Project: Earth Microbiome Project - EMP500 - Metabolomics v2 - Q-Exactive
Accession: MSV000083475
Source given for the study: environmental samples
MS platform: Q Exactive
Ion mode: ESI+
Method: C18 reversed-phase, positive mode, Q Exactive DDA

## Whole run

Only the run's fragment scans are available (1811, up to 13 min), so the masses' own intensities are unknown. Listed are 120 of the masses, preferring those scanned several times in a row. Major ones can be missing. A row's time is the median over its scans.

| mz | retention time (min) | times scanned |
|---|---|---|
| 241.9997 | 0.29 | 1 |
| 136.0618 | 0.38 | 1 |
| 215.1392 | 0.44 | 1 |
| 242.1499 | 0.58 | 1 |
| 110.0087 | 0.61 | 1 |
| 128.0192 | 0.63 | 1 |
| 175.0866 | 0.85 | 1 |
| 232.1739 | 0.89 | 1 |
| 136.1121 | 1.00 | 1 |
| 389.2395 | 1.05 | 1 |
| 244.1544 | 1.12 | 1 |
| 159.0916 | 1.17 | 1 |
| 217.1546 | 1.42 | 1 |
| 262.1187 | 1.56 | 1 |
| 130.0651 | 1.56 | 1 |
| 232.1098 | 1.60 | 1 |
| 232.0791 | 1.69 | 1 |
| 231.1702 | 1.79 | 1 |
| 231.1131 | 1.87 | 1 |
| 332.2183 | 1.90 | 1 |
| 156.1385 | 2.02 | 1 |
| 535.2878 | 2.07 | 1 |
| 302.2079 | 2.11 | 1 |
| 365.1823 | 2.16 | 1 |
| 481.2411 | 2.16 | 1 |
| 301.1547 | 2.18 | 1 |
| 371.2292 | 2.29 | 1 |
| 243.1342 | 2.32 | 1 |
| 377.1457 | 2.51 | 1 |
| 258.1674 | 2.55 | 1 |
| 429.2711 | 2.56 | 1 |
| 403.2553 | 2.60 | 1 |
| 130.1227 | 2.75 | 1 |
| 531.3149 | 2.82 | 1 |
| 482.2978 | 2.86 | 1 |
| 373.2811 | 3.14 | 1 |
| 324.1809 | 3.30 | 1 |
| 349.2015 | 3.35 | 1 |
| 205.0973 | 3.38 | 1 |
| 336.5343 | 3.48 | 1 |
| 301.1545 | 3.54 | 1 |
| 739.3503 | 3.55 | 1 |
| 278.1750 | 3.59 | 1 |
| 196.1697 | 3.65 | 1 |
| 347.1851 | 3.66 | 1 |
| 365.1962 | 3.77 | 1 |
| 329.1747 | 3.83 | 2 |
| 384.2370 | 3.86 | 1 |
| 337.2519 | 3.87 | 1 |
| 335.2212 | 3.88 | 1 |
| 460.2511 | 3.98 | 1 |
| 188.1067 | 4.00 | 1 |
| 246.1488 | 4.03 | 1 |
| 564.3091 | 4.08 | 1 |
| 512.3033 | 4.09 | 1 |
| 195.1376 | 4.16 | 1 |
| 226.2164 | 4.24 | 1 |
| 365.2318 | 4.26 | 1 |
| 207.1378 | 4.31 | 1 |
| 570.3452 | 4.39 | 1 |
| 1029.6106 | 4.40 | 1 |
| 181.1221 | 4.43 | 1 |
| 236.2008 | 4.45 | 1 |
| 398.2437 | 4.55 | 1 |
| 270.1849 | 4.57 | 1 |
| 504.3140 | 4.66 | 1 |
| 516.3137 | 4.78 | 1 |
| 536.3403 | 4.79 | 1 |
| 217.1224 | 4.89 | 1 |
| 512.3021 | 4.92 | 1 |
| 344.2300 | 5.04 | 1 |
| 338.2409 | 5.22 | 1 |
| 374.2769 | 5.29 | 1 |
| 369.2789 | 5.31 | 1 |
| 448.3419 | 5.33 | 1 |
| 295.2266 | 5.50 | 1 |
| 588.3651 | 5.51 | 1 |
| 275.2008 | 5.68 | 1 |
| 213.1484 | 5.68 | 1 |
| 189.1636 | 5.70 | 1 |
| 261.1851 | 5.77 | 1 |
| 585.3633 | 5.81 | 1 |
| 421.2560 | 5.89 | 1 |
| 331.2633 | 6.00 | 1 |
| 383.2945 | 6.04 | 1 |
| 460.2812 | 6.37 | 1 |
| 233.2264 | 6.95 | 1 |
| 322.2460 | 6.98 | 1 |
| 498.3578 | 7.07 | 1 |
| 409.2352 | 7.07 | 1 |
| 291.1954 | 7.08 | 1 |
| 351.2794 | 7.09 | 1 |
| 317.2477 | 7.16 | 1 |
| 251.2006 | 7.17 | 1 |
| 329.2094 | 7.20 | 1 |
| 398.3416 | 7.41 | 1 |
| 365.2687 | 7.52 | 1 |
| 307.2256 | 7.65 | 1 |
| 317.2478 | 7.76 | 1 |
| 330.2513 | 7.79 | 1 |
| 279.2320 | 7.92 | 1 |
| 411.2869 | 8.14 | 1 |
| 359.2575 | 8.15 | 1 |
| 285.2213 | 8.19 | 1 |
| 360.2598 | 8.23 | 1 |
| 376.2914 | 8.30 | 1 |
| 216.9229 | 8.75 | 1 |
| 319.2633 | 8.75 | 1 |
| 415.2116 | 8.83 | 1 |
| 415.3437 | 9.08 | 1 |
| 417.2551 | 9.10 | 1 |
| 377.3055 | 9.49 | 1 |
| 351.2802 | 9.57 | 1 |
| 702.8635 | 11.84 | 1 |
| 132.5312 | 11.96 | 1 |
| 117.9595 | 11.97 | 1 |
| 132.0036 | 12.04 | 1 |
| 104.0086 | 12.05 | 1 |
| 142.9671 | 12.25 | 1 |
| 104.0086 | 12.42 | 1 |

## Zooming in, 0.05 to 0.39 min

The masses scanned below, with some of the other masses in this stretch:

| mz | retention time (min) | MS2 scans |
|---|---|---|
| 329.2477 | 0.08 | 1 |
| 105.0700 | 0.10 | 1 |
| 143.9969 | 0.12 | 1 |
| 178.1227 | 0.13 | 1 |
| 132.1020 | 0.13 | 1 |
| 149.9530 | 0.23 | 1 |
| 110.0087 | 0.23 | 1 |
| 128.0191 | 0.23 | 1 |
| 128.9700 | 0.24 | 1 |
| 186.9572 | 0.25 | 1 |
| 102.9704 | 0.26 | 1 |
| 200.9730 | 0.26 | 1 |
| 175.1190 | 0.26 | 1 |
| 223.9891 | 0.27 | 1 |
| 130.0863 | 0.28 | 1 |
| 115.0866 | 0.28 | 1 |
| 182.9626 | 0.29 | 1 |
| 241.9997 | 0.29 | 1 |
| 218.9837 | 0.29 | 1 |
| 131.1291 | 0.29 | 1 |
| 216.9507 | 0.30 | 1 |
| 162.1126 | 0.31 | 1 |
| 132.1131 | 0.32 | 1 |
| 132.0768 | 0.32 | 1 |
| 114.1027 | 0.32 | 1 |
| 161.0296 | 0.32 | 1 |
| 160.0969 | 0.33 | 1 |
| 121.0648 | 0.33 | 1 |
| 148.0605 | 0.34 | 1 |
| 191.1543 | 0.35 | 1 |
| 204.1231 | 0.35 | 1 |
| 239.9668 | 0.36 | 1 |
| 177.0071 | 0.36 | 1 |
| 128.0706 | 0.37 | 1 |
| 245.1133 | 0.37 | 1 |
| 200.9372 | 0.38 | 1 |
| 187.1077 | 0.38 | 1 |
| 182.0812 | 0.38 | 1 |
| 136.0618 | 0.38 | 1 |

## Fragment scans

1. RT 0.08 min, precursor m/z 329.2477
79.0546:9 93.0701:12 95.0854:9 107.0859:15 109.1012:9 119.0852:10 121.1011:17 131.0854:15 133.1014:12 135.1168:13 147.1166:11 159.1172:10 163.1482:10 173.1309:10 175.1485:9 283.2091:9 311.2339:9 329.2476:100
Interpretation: The ion is C22H33O2+.
Annotated peaks: 329.2476: C22H33O2+ (precursor); 175.1485: C13H19+ loss of C9H14O2; 163.1482: C12H19+ loss of C10H14O2; 159.1172: C12H15+ loss of C10H18O2; 147.1166: C11H15+ loss of C11H18O2; 135.1168: C10H15+ loss of C12H18O2; 121.1011: C9H13+; 119.0852: C9H11+; 109.1012: C8H13+; 107.0859: C8H11+; 95.0854: C7H11+; 93.0701: C7H9+; 79.0546: C6H7+

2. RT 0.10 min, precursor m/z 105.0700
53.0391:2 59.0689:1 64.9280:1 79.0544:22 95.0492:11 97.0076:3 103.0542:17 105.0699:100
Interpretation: The ion is C8H9+.

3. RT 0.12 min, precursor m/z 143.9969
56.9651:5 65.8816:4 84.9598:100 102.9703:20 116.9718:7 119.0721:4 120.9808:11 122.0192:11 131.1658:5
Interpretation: Likely inorganic or metal-containing ion.

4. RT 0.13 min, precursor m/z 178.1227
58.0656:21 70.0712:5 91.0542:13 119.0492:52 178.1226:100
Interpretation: The ion is C11H16NO+.
Annotated peaks: 178.1226: C11H16NO+ (precursor); 119.0492: C8H7O+ loss of C3H9N; 91.0542: C7H7+ loss of C4H9NO; 58.0656: C3H8N+ loss of C8H8O
Chance of each structure for C11H16NO [M]+: (3-formylphenyl)methyl-trimethylazanium, C[N+](C)(C)Cc1cccc(C=O)c1: 0.34; (2-formylphenyl)methyl-trimethylazanium, C[N+](C)(C)Cc1ccccc1C=O: 0.27; trimethyl(phenacyl)azanium, C[N+](C)(C)CC(=O)c1ccccc1: 0.16; (4-formylphenyl)methyl-trimethylazanium, C[N+](C)(C)Cc1ccc(C=O)cc1: 0.04; something else: 0.19

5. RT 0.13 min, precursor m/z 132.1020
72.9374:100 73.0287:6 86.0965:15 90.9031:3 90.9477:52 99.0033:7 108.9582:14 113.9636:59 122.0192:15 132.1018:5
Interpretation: The ion is C6H14NO2+. Some main peaks are unassigned, so the spectrum may be mixed.

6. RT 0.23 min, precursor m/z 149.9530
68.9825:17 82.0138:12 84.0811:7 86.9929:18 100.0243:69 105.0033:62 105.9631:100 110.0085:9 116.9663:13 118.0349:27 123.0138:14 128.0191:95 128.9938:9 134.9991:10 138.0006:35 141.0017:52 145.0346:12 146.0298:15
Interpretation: Likely inorganic or metal-containing ion. A better scan would help confirm this.

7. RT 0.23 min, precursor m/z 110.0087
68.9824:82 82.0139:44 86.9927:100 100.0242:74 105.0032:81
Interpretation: Probably not a sample metabolite as such: magnesium adduct ion, MgC3H4NO2+.

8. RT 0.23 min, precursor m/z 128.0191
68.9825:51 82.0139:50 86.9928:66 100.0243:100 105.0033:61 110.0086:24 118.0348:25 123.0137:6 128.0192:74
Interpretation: Probably not a sample metabolite as such: magnesium adduct ion, MgC3H6NO3+.

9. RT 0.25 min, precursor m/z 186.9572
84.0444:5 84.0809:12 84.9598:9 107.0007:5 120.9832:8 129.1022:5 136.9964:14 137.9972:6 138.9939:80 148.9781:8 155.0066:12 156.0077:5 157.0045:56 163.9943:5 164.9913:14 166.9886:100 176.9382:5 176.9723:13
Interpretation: Not annotated.

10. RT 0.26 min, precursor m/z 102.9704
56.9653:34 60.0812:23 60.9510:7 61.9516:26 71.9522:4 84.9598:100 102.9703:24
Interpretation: Mass differences fit H2O to 84.9598, CH2O2 to 56.9653.

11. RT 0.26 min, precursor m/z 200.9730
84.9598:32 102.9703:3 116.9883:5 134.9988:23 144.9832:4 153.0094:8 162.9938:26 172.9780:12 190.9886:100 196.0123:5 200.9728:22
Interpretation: Probably not a sample metabolite as such: calcium adduct ion, CaC8H3NO3+.

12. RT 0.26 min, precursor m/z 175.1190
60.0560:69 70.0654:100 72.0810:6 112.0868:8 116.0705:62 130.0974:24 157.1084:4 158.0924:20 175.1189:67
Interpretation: C6H14N4O2, seen as [M+H]+. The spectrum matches Arginine, N=C(N)NCCCC(N)C(=O)O (MSI level 2). Compound class: Organic acids and derivatives > Carboxylic acids and derivatives.
Annotated peaks: 175.1189: C6H15N4O2+ (precursor); 158.0924: C6H12N3O2+ loss of NH3; 157.1084: C6H13N4O+ loss of H2O; 130.0974: C5H12N3O+ loss of CH3NO; 116.0705: C5H10NO2+ loss of CH5N3; 112.0868: C5H10N3+ loss of CH5NO2; 72.0810: C4H10N+ loss of C2H5N3O2; 70.0654: C4H8N+ loss of C2H7N3O2

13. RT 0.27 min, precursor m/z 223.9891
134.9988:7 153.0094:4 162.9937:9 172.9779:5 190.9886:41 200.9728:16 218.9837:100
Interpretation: Likely metal adduct ion.

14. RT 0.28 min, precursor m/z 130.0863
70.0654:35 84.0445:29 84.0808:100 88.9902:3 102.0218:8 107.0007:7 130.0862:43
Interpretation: Tentatively Pipecolic acid, O=C(O)C1CCCCN1 (C6H11NO2, [M+H]+). Class: Carboxylic acids and derivatives.
Annotated peaks: 130.0862: C6H12NO2+ (precursor); 84.0808: C5H10N+ loss of CH2O2; 84.0445: C4H6NO+ loss of C2H6O; 70.0654: C4H8N+ loss of C2H4O2
Chance of each structure for C6H11NO2 [M+H]+: Pipecolic acid, O=C(O)C1CCCCN1: 0.67; something else: 0.33

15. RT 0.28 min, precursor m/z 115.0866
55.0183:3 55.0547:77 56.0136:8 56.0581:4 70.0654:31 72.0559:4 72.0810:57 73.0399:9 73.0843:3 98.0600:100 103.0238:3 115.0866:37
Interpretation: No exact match. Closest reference: 5,6-dihydro thymine, CC1CN=C(O)N=C1O ([M+H]+ 129.0659), shifted by -13.9793 (+H2 -O). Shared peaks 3, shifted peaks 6. Ion C5H11N2O+, neutral C5H10N2O. Reads as a carbonyl reduced to CH2. The scaffold is a hypothesis.
Annotated peaks: 115.0866: C5H11N2O+ (precursor); 98.0600: C5H8NO+ loss of NH3; 73.0399: C2H5N2O+ loss of C3H6; 72.0810: C4H10N+ loss of HNCO; 70.0654: C4H8N+ loss of CH3NO; 56.0136: C2H2NO+ loss of C3H9N; 55.0547: C4H7+ loss of CH4N2O

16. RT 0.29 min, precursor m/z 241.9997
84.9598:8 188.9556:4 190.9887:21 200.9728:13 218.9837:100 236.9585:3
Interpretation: Likely inorganic or metal-containing ion.

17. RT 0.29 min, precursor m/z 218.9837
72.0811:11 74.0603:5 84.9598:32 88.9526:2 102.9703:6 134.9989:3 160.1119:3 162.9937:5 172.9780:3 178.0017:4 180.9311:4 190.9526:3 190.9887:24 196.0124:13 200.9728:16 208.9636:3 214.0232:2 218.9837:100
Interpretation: Likely inorganic or metal-containing ion.

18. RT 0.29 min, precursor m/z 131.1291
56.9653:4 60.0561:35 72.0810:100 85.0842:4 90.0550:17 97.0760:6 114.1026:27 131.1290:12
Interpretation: Best structure, with high confidence: Agmatine, N=C(N)NCCCCN (C5H14N4, [M+H]+). Class: Organonitrogen compounds.
Annotated peaks: 131.1290: C5H15N4+ (precursor); 114.1026: C5H12N3+ loss of NH3; 72.0810: C4H10N+ loss of CH5N3
Chance of each structure for C5H14N4 [M+H]+: Agmatine, N=C(N)NCCCCN: 0.94; something else: 0.06

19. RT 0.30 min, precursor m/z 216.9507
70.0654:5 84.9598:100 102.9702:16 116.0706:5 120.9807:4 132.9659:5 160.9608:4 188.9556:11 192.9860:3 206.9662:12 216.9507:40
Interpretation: Likely inorganic or metal-containing ion.

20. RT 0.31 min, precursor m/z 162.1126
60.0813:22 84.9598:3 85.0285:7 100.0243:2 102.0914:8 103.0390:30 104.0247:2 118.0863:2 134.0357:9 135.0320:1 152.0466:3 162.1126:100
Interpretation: The ion is C7H16NO3+. Class: Organonitrogen compounds.
Annotated peaks: 162.1126: C7H16NO3+ (precursor); 118.0863: C5H12NO2+ loss of C2H4O; 103.0390: C4H7O3+ loss of C3H9N; 102.0914: C5H12NO+ loss of C2H4O2; 85.0285: C4H5O2+; 60.0813: C3H10N+ loss of C4H6O3

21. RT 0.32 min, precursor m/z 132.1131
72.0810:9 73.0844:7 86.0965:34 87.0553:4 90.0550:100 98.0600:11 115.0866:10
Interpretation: Appears at about the same time as scan 15, and together they fit one molecule, C5H10N2O, as [M+H]+ there and [M+NH4]+ here. The ion is then C5H14N3O+.

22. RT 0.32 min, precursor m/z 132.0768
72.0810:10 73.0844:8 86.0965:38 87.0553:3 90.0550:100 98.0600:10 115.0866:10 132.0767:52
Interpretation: Best structure, with high confidence: Creatine, CN(CC(=O)O)C(=N)N (C4H9N3O2, [M+H]+).
Annotated peaks: 132.0767: C4H10N3O2+ (precursor); 90.0550: C3H8NO2+ loss of CH2N2
Chance of each structure for C4H9N3O2 [M+H]+: Creatine, CN(CC(=O)O)C(=N)N: 0.92; something else: 0.08

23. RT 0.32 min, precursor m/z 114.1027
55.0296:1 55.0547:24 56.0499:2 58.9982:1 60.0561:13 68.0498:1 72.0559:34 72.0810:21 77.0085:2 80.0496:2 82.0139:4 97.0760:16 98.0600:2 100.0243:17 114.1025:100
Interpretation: Elutes with scan 18, and the two masses fit one molecule, C5H14N4, as [M+H]+ there and [M+H-NH3]+ here. So this ion is probably C5H12N3+.
Annotated peaks: 114.1025: C5H12N3+ (precursor); 97.0760: C5H9N2+ loss of NH3; 72.0810: C4H10N+ loss of CH2N2; 68.0498: C4H6N+ loss of CH6N2; 56.0499: C3H6N+ loss of C2H6N2; 55.0547: C4H7+ loss of CH5N3

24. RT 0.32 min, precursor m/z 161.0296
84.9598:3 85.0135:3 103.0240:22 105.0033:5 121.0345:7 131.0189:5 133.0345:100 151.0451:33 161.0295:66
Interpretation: Probably not a sample metabolite as such: magnesium adduct ion, MgC4H9O5+.

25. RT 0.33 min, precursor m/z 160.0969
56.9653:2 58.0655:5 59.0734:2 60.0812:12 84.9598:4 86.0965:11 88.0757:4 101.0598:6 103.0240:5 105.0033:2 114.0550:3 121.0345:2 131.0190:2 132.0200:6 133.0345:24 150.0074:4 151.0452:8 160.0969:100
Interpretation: The ion is C7H14NO3+.

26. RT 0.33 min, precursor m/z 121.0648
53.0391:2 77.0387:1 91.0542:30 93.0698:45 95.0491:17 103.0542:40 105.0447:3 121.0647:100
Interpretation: The ion is C8H9O+.
Annotated peaks: 121.0647: C8H9O+ (precursor); 103.0542: C8H7+ loss of H2O; 95.0491: C6H7O+ loss of C2H2; 93.0698: C7H9+ loss of CO; 91.0542: C7H7+ loss of CH2O

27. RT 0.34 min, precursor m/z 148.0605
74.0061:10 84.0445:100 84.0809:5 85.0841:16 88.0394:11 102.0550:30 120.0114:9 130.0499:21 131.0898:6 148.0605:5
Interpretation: Tentative: glutamic acid (C5H9NO4, [M+H]+), NC(CCC(=O)O)C(=O)O, or a close isomer. Compound class: Organic acids and derivatives / Carboxylic acids and derivatives.
Annotated peaks: 148.0605: C5H10NO4+ (precursor); 130.0499: C5H8NO3+ loss of H2O; 102.0550: C4H8NO2+ loss of CH2O2; 84.0445: C4H6NO+ loss of CH2O2 + H2O

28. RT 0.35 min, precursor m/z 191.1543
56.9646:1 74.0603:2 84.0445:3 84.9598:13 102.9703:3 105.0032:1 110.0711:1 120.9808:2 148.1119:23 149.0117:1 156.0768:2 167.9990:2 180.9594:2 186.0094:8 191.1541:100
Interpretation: Ion formula probably C12H19N2+.

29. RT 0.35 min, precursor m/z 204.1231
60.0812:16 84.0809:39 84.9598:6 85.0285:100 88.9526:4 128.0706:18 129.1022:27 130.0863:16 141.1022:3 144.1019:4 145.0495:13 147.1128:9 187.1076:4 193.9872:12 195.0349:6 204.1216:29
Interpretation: The ion is C9H18NO4+.
Annotated peaks: 204.1216: C9H18NO4+ (precursor); 145.0495: C6H9O4+ loss of C3H9N; 144.1019: C7H14NO2+ loss of C2H4O2; 130.0863: C6H12NO2+ loss of C3H6O2; 128.0706: C6H10NO2+ loss of C3H8O2; 85.0285: C4H5O2+ loss of C5H13NO2; 84.0809: C5H10N+ loss of C4H8O4; 60.0812: C3H10N+ loss of C6H8O4

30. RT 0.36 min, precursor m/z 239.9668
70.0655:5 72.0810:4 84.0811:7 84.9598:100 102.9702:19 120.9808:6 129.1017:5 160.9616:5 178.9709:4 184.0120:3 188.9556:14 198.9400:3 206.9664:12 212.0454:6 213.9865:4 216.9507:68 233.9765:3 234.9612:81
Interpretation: Likely inorganic or metal-containing ion.

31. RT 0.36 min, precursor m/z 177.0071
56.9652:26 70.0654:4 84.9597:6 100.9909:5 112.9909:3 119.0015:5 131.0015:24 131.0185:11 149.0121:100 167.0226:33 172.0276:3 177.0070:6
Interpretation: Probably not a sample metabolite as such: calcium adduct ion, CaC4H9O5+.

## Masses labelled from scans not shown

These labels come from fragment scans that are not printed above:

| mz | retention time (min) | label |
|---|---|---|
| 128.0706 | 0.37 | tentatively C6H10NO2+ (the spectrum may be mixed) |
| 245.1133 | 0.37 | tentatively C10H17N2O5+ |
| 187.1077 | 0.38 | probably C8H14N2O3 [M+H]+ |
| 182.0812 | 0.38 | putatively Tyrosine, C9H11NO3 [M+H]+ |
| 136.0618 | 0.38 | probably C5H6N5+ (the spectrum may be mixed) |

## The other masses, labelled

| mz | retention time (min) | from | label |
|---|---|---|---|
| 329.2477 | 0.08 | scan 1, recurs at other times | C22H33O2+ (perhaps background, or a peak's tail) |
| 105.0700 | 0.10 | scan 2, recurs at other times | probably C8H9+ (perhaps background, or a peak's tail) |
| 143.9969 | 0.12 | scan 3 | probably an inorganic or metal-containing ion |
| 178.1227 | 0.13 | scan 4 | C11H16NO+ |
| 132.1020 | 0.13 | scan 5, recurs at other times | probably C6H14NO2+ (the spectrum may be mixed) (perhaps background, or a peak's tail) |
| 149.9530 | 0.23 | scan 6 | probably an inorganic or metal-containing ion |
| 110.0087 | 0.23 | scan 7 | probably a magnesium adduct ion |
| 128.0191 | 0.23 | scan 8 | probably a magnesium adduct ion |
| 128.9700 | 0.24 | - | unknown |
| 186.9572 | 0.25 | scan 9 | unknown |
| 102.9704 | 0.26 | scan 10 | unknown |
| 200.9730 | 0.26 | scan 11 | probably a calcium adduct ion |
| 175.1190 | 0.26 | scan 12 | putatively Arginine, C6H14N4O2 [M+H]+ |
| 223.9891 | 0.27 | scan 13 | probably a metal adduct ion |
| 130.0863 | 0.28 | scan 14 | tentatively Pipecolic acid, C6H11NO2 [M+H]+ |
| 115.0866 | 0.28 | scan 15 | probably C5H10N2O [M+H]+ |
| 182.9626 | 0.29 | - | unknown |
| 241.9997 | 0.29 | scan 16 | probably an inorganic or metal-containing ion |
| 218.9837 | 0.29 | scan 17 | probably an inorganic or metal-containing ion |
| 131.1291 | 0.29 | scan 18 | Agmatine, C5H14N4 [M+H]+ |
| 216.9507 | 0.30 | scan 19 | probably an inorganic or metal-containing ion |
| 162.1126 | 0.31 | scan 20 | C7H16NO3+ |
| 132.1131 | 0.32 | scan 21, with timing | probably [M+NH4]+ of the molecule that gives 115.0866 (C5H10N2O) |
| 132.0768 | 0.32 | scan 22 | Creatine, C4H9N3O2 [M+H]+ |
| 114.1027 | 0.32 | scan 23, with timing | probably [M+H-NH3]+ of the molecule that gives 131.1291 (Agmatine) |
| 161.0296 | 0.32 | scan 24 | probably a magnesium adduct ion |
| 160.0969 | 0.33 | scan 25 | probably C7H14NO3+ |
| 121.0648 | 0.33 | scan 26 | C8H9O+ |
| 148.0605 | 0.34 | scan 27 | tentatively glutamic acid or an isomer, C5H9NO4 [M+H]+ |
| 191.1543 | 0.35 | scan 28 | tentatively C12H19N2+ |
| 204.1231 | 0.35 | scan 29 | C9H18NO4+ |
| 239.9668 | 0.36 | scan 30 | probably an inorganic or metal-containing ion |
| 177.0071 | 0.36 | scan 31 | probably a calcium adduct ion |
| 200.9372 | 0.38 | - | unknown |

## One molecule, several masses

- At 0.28 min, 2 masses probably come from one molecule, C5H10N2O: 115.0866 [M+H]+ and 132.1131 [M+NH4]+.
- At 0.29 min, 2 masses probably come from one molecule, Agmatine (C5H14N4): 131.1291 [M+H]+ and 114.1027 [M+H-NH3]+.